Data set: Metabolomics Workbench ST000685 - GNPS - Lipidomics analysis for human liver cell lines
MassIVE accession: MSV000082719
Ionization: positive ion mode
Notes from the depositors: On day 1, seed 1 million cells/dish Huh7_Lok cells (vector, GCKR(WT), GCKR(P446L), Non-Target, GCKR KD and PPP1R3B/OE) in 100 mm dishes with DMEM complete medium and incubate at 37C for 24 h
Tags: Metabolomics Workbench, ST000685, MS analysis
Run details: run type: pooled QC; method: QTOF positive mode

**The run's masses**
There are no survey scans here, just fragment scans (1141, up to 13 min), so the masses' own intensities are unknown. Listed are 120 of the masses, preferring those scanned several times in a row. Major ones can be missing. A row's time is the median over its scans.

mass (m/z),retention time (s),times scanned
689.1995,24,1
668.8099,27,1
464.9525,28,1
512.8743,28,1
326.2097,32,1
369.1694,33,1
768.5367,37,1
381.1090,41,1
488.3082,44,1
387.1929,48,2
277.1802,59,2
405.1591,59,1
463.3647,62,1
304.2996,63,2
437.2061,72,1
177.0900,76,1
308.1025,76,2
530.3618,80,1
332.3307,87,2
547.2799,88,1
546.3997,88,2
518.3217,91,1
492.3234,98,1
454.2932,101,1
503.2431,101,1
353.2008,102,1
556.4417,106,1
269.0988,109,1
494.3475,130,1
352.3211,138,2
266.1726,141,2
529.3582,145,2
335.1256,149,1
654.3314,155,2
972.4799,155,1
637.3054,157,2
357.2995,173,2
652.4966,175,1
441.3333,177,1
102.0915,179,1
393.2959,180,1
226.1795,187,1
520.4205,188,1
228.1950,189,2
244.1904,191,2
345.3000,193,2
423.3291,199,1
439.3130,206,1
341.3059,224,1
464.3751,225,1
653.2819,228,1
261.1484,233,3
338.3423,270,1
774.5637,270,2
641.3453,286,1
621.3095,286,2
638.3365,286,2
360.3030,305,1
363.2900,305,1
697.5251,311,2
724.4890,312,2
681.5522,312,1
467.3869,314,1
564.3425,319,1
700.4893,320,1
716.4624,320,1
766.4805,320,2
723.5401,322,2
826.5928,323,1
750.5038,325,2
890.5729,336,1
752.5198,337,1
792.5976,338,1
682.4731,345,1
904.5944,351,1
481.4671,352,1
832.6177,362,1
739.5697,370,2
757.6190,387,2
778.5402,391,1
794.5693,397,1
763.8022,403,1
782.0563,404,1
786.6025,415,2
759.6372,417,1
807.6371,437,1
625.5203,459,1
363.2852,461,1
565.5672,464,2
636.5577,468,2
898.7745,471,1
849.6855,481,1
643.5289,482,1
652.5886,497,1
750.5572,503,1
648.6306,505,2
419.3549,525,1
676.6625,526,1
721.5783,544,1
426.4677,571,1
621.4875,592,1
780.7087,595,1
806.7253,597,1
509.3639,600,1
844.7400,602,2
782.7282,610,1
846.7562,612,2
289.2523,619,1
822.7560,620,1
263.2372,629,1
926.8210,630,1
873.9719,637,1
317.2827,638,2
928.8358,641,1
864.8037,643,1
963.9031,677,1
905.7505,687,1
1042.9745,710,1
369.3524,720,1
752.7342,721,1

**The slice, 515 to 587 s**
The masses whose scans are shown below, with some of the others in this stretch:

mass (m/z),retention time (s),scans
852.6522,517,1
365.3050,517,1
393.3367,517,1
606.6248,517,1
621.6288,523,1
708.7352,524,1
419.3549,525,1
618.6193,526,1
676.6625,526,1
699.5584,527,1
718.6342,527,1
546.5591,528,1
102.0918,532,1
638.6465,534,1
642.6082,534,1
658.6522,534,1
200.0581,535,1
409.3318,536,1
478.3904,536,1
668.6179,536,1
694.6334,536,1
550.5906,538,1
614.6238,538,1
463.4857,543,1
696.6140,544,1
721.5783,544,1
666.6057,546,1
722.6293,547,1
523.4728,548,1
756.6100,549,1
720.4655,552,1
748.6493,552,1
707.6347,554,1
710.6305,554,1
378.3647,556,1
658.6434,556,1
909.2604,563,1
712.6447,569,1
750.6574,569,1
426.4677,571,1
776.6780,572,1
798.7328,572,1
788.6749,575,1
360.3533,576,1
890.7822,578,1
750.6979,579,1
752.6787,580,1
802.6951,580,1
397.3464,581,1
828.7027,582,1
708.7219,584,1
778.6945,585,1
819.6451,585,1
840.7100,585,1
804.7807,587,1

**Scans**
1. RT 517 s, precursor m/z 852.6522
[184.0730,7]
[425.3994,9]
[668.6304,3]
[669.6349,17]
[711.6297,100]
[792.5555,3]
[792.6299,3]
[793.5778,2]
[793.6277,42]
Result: The ion is C49H91NO8P+. Estimated probability 0.98.
Peaks:
- 711.6297 C47H83O4+ (C2H8NO4P lost)
- 425.3994 C27H53O3+
- 184.0730 C5H15NO4P+

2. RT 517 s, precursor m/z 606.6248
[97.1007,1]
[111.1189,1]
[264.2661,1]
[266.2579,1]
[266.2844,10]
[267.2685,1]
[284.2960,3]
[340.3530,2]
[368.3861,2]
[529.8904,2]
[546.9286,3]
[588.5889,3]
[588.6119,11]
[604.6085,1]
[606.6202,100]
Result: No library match. Ranked ion formulas (unconfirmed): C40H80NO2+, score 0.77. Assuming C40H80NO2+: assigned product ions: 588.6119 C40H78NO+, 368.3861 C24H50NO+, 284.2960 C18H38NO+, 267.2685 C18H35O+, 266.2844 C18H36N+, 264.2661 C18H34N+, 97.1007 C7H13+. Neutral losses: H2O to 588.6119.

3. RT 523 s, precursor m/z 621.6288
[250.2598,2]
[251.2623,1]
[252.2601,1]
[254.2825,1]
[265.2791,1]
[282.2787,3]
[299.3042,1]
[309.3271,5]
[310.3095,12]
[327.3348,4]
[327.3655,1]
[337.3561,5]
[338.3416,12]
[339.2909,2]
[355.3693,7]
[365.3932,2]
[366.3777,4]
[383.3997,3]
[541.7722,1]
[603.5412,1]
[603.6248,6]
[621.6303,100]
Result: Ion C40H81N2O2+, likely [M+H]+ of C40H80N2O2; structure open. Estimated probability 0.97.
Structure candidates for C40H80N2O2 [M+H]+, most likely first:
- CCCCCCCCCCCCCCCCCCCC(=O)NCCNC(=O)CCCCCCCCCCCCCCCCC (in silico), p=21%
- other, p=79%
Peaks:
- 621.6303 C40H81N2O2+ precursor
- 383.3997 C24H51N2O+
- 355.3693 C22H47N2O+
- 338.3416 C22H44NO+
- 337.3561 C22H45N2+
- 327.3348 C20H43N2O+
- 310.3095 C20H40NO+
- 309.3271 C20H41N2+
- 299.3042 C18H39N2O+
- 282.2787 C18H36NO+
- 254.2825 C17H36N+

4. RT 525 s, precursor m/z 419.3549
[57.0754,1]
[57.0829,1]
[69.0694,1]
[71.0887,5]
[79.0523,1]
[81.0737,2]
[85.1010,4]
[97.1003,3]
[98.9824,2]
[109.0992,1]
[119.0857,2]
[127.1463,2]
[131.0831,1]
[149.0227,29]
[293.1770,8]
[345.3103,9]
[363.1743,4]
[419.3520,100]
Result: Tentative composition C27H47O3+. This scan alone may not settle the call.

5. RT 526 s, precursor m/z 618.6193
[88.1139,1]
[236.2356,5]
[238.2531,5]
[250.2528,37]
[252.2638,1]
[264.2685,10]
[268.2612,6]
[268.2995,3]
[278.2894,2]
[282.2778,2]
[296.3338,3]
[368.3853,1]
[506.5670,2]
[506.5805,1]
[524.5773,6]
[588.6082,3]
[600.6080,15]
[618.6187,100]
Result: The ion is C41H80NO2+. Estimated probability 0.99. Class: Sphingolipids.
Peaks:
- 618.6187 C41H80NO2+ precursor
- 600.6080 C41H78NO+ (H2O lost)
- 588.6082 C40H78NO+ (CH2O lost)
- 524.5773 C35H74NO+ (C6H6O lost)
- 506.5670 C35H72N+ (C6H8O2 lost)
- 282.2778 C18H36NO+
- 268.2995 C18H38N+
- 268.2612 C17H34NO+
- 264.2685 C18H34N+
- 250.2528 C17H32N+
- 238.2531 C16H32N+
- 236.2356 C16H30N+

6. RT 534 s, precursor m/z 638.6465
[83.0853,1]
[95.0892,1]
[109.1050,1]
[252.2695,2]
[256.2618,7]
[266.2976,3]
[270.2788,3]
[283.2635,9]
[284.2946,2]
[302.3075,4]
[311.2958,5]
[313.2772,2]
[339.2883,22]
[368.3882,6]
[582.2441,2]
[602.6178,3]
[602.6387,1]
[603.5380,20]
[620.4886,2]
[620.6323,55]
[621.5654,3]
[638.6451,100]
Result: Ion C41H84NO3+, likely [M+H]+ of C41H83NO3; structure open. Estimated probability 0.96.
Peaks:
- 638.6451 C41H84NO3+ precursor
- 620.6323 C41H82NO2+ (H2O lost)
- 602.6178 C41H80NO+ (2 H2O lost)
- 368.3882 C24H50NO+
- 339.2883 C21H39O3+
- 311.2958 C20H39O2+
- 302.3075 C18H40NO2+
- 284.2946 C18H38NO+
- 283.2635 C18H35O2+
- 270.2788 C17H36NO+
- 256.2618 C16H34NO+

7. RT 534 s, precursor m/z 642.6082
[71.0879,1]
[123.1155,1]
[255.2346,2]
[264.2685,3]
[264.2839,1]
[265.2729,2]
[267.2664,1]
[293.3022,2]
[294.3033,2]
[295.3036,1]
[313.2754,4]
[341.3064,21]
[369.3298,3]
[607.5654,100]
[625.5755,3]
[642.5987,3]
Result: [M+NH4]+ of C39H76O5. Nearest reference: DG 18:0_18:0; the fit is partial.
Peaks:
- 642.5987 C39H80NO5+ precursor
- 607.5654 C39H75O4+ (H2O + NH3 lost)
- 341.3064 C21H41O3+
- 267.2664 C18H35O+
- 123.1155 C9H15+

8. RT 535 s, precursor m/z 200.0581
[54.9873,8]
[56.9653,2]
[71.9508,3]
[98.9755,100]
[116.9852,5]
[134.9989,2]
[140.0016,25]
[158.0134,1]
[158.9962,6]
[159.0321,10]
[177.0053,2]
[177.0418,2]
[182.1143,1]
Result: Likely calcium adduct ion: CaC7H14NO3+. Estimated probability 0.58.

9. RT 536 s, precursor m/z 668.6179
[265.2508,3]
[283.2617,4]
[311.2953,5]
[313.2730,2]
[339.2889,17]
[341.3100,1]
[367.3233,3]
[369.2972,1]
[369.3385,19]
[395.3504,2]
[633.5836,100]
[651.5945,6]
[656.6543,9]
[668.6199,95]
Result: Ion C41H82NO5+, likely [M+NH4]+ of C41H78O5; structure open. Estimated probability 0.98. Class: Glycerolipids.
Peaks:
- 668.6199 C41H82NO5+ precursor
- 651.5945 C41H79O5+ (NH3 lost)
- 633.5836 C41H77O4+ (H2O + NH3 lost)
- 369.3385 C23H45O3+
- 339.2889 C21H39O3+
- 311.2953 C20H39O2+
- 283.2617 C18H35O2+

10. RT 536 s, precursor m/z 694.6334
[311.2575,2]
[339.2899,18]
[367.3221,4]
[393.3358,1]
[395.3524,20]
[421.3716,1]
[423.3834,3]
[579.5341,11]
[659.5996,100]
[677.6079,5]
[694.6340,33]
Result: [M+NH4]+ of DG 18:1_22:1, C43H80O5 (rule-based lipid annotation). Chain lengths come from the fragments; sn-positions and double-bond positions are open.
Peaks:
- 694.6340 C43H84NO5+ precursor
- 677.6079 C43H81O5+ (NH3 lost)
- 659.5996 C43H79O4+ (H2O + NH3 lost)
- 579.5341 C37H71O4+ (C6H13NO lost)
- 395.3524 C25H47O3+
- 339.2899 C21H39O3+

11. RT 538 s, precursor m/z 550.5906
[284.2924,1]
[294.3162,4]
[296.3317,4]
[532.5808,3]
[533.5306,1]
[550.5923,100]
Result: Tentative composition C37H76NO+. Estimated probability 0.90.
Peaks:
- 550.5923 C37H76NO+ precursor
- 532.5808 C37H74N+ (H2O lost)
- 296.3317 C20H42N+
- 294.3162 C20H40N+
- 284.2924 C18H38NO+

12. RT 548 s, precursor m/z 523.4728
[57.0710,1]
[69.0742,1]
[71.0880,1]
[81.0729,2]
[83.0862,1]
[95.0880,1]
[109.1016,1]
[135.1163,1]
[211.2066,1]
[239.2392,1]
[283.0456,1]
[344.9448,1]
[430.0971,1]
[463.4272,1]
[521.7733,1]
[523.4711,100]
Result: Tentative composition C33H63O4+.

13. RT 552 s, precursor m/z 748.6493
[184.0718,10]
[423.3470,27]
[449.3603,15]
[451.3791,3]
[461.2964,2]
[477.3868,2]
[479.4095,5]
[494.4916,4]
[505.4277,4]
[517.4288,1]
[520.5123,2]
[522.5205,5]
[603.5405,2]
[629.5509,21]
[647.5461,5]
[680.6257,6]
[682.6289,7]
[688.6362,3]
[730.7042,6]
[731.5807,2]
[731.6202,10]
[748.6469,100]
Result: Formula only (level 4): ion C46H86NO6+; adduct uncertain.
Peaks:
- 748.6469 C46H86NO6+ precursor
- 731.6202 C46H83O6+ (NH3 lost)
- 682.6289 C42H84NO5+ (C4H2O lost)
- 629.5509 C41H73O4+ (C5H13NO2 lost)
- 522.5205 C34H68NO2+
- 520.5123 C34H66NO2+
- 517.4288 C33H57O4+
- 505.4277 C32H57O4+
- 494.4916 C32H64NO2+
- 479.4095 C30H55O4+
- 451.3791 C28H51O4+
- 449.3603 C28H49O4+
- 423.3470 C26H47O4+

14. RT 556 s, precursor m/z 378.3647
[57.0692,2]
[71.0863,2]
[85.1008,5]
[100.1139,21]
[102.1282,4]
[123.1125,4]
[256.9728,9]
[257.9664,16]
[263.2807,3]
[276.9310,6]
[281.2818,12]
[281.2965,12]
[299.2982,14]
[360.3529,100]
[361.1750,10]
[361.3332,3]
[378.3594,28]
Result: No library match. Formula: undetermined. Neutral losses: H2O to 360.3529. Low-mass fragments fit 85.1008 C6H13+.

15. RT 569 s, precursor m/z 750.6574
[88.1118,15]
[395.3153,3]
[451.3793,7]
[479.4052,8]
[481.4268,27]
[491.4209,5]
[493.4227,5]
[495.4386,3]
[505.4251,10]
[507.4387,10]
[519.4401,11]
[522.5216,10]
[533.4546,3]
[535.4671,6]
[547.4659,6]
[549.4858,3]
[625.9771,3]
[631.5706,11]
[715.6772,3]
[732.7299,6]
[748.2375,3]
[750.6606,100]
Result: Tentative composition C46H88NO6+. Estimated probability 0.90.
Peaks:
- 750.6606 C46H88NO6+ precursor
- 631.5706 C41H75O4+ (C5H13NO2 lost)
- 549.4858 C35H65O4+
- 535.4671 C34H63O4+
- 533.4546 C34H61O4+
- 522.5216 C34H68NO2+
- 519.4401 C33H59O4+
- 507.4387 C32H59O4+
- 505.4251 C32H57O4+
- 495.4386 C31H59O4+
- 493.4227 C31H57O4+
- 481.4268 C30H57O4+
- 479.4052 C30H55O4+
- 451.3793 C28H51O4+
- 395.3153 C24H43O4+

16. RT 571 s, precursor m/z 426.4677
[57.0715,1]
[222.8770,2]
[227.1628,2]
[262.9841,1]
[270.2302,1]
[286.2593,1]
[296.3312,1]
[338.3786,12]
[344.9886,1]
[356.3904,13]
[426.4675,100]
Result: The ion is C28H60NO+. Estimated probability 0.98.
Peaks:
- 426.4675 C28H60NO+ precursor
- 356.3904 C23H50NO+ (C5H10 lost)
- 338.3786 C23H48N+ (C5H12O lost)
- 296.3312 C20H42N+ (C8H18O lost)

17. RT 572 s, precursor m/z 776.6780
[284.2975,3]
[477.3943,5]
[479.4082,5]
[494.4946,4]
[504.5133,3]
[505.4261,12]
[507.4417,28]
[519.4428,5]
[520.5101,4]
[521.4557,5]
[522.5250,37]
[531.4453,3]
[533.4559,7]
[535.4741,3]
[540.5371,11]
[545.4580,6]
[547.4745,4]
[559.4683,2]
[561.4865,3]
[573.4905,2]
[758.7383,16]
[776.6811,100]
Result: The ion is C48H90NO6+. Estimated probability 0.97.
Peaks:
- 776.6811 C48H90NO6+ precursor
- 573.4905 C37H65O4+
- 561.4865 C36H65O4+
- 559.4683 C36H63O4+
- 547.4745 C35H63O4+
- 545.4580 C35H61O4+
- 540.5371 C34H70NO3+
- 535.4741 C34H63O4+
- 533.4559 C34H61O4+
- 531.4453 C34H59O4+
- 522.5250 C34H68NO2+
- 521.4557 C33H61O4+
- 520.5101 C34H66NO2+
- 519.4428 C33H59O4+
- 507.4417 C32H59O4+
- 505.4261 C32H57O4+
- 504.5133 C34H66NO+
- 494.4946 C32H64NO2+
- 479.4082 C30H55O4+
- 477.3943 C30H53O4+

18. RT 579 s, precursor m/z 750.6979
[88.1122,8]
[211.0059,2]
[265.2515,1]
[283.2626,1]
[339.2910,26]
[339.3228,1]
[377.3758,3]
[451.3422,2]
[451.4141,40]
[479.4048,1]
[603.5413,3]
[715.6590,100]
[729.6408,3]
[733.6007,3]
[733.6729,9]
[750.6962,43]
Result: DG 18:1_26:1, C47H88O5, [M+NH4]+; diacylglycerol by its class-specific fragments.
Peaks:
- 750.6962 C47H92NO5+ precursor
- 733.6729 C47H89O5+ (NH3 lost)
- 715.6590 C47H87O4+ (H2O + NH3 lost)
- 451.4141 C29H55O3+
- 339.2910 C21H39O3+
- 88.1122 C5H14N+

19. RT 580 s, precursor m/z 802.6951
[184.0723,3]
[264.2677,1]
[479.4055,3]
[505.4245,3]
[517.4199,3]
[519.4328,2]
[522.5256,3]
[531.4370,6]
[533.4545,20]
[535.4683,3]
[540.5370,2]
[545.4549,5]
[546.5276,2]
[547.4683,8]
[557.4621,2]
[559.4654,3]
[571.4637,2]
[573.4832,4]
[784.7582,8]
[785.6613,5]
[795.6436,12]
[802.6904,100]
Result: Level 3: TG 47:4 | C50H88O6 | [M+NH4]+. Sum composition; the individual chains are not resolved.
Peaks:
- 802.6904 C50H92NO6+ precursor
- 785.6613 C50H89O6+ (NH3 lost)
- 573.4832 C37H65O4+
- 547.4683 C35H63O4+
- 546.5276 C36H68NO2+
- 545.4549 C35H61O4+
- 540.5370 C34H70NO3+
- 535.4683 C34H63O4+
- 533.4545 C34H61O4+
- 531.4370 C34H59O4+
- 522.5256 C34H68NO2+
- 505.4245 C32H57O4+
- 479.4055 C30H55O4+
- 264.2677 C18H34N+

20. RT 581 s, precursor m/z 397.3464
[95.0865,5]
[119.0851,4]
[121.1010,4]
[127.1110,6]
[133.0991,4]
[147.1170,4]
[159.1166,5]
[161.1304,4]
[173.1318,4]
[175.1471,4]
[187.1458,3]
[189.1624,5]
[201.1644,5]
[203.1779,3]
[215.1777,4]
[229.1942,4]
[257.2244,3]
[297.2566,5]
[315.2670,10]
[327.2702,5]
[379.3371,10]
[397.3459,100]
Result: The ion is C28H45O+. Estimated probability 0.98.
Peaks:
- 397.3459 C28H45O+ precursor
- 379.3371 C28H43+ (H2O lost)
- 327.2702 C23H35O+ (C5H10 lost)
- 315.2670 C22H35O+ (C6H10 lost)
- 297.2566 C22H33+ (C6H12O lost)
- 257.2244 C19H29+ (C9H16O lost)
- 229.1942 C17H25+ (C11H20O lost)
- 215.1777 C16H23+ (C12H22O lost)
- 203.1779 C15H23+ (C13H22O lost)
- 201.1644 C15H21+ (C13H24O lost)
- 189.1624 C14H21+
- 175.1471 C13H19+
- 173.1318 C13H17+
- 159.1166 C12H15+
- 147.1170 C11H15+
- 127.1110 C8H15O+
- 121.1010 C9H13+
- 119.0851 C9H11+
- 95.0865 C7H11+

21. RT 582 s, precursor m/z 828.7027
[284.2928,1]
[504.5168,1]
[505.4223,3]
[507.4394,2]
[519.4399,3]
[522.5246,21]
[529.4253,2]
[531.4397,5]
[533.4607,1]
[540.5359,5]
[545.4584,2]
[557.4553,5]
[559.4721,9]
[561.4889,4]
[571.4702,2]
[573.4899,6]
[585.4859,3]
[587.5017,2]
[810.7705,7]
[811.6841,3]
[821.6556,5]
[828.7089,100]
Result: The ion is C52H94NO6+. Estimated probability 0.98.
Peaks:
- 828.7089 C52H94NO6+ precursor
- 811.6841 C52H91O6+ (NH3 lost)
- 587.5017 C38H67O4+
- 585.4859 C38H65O4+
- 573.4899 C37H65O4+
- 571.4702 C37H63O4+
- 561.4889 C36H65O4+
- 559.4721 C36H63O4+
- 557.4553 C36H61O4+
- 545.4584 C35H61O4+
- 540.5359 C34H70NO3+
- 533.4607 C34H61O4+
- 531.4397 C34H59O4+
- 529.4253 C34H57O4+
- 522.5246 C34H68NO2+
- 519.4399 C33H59O4+
- 507.4394 C32H59O4+
- 505.4223 C32H57O4+
- 504.5168 C34H66NO+
- 284.2928 C18H38NO+

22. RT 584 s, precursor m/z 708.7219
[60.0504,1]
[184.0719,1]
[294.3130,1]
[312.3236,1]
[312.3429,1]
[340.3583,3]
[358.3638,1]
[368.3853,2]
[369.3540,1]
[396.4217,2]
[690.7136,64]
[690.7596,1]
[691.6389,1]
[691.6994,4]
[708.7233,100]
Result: Ion C46H94NO3+, likely [M+H]+ of C46H93NO3; structure open. Estimated probability 0.97. Class: Sphingolipids.
Peaks:
- 708.7233 C46H94NO3+ precursor
- 691.6994 C46H91O3+ (NH3 lost)
- 690.7136 C46H92NO2+ (H2O lost)
- 340.3583 C22H46NO+

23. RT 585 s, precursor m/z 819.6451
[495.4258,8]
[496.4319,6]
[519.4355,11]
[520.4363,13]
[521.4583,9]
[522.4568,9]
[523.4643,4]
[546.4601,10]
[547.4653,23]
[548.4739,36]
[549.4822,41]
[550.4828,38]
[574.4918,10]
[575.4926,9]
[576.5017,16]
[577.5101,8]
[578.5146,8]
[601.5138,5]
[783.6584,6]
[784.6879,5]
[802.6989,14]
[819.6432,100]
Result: Tentative composition C51H88NaO6+.
Peaks:
- 819.6432 C51H88NaO6+ precursor
- 549.4822 C33H66NaO4+
- 547.4653 C33H64NaO4+
- 519.4355 C31H60NaO4+

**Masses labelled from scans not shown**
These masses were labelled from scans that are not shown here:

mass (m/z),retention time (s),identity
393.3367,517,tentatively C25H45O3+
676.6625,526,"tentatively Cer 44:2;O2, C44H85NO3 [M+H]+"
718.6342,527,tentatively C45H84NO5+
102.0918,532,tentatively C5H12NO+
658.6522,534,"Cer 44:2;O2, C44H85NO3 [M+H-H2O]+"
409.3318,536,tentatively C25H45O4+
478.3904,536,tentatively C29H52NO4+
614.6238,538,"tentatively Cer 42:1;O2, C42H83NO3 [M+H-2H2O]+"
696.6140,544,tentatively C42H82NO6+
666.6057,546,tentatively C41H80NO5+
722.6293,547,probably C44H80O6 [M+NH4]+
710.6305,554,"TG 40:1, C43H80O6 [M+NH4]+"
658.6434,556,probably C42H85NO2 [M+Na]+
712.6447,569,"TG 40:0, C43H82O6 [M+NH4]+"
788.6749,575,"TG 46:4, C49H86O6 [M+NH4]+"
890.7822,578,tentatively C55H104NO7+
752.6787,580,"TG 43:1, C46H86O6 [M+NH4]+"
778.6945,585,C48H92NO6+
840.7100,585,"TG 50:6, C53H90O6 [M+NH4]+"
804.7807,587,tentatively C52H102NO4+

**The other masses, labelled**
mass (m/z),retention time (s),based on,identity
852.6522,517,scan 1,C49H91NO8P+
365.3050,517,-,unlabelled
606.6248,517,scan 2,unlabelled
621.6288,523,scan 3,probably C40H80N2O2 [M+H]+
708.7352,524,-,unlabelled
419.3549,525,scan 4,tentatively C27H47O3+
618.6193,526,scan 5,C41H80NO2+
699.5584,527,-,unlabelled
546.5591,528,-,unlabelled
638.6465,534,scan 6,probably C41H83NO3 [M+H]+
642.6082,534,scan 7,"tentatively DG 18:0_18:0 or an isomer, C39H76O5 [M+NH4]+"
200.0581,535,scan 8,probably a calcium adduct ion
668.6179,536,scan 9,probably C41H78O5 [M+NH4]+
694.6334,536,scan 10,"DG 18:1_22:1, C43H80O5 [M+NH4]+"
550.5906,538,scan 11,tentatively C37H76NO+
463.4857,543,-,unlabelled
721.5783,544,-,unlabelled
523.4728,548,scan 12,tentatively C33H63O4+
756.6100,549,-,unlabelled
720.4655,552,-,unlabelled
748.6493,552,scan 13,C46H86NO6+
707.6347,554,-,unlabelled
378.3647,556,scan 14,unlabelled
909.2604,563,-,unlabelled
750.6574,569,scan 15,tentatively C46H88NO6+
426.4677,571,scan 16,C28H60NO+
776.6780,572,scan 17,C48H90NO6+
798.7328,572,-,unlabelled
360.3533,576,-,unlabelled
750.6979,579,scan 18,"DG 18:1_26:1, C47H88O5 [M+NH4]+"
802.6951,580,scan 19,"TG 47:4, C50H88O6 [M+NH4]+"
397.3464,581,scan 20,C28H45O+
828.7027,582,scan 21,C52H94NO6+
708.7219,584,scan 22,probably C46H93NO3 [M+H]+
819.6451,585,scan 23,tentatively C51H88NaO6+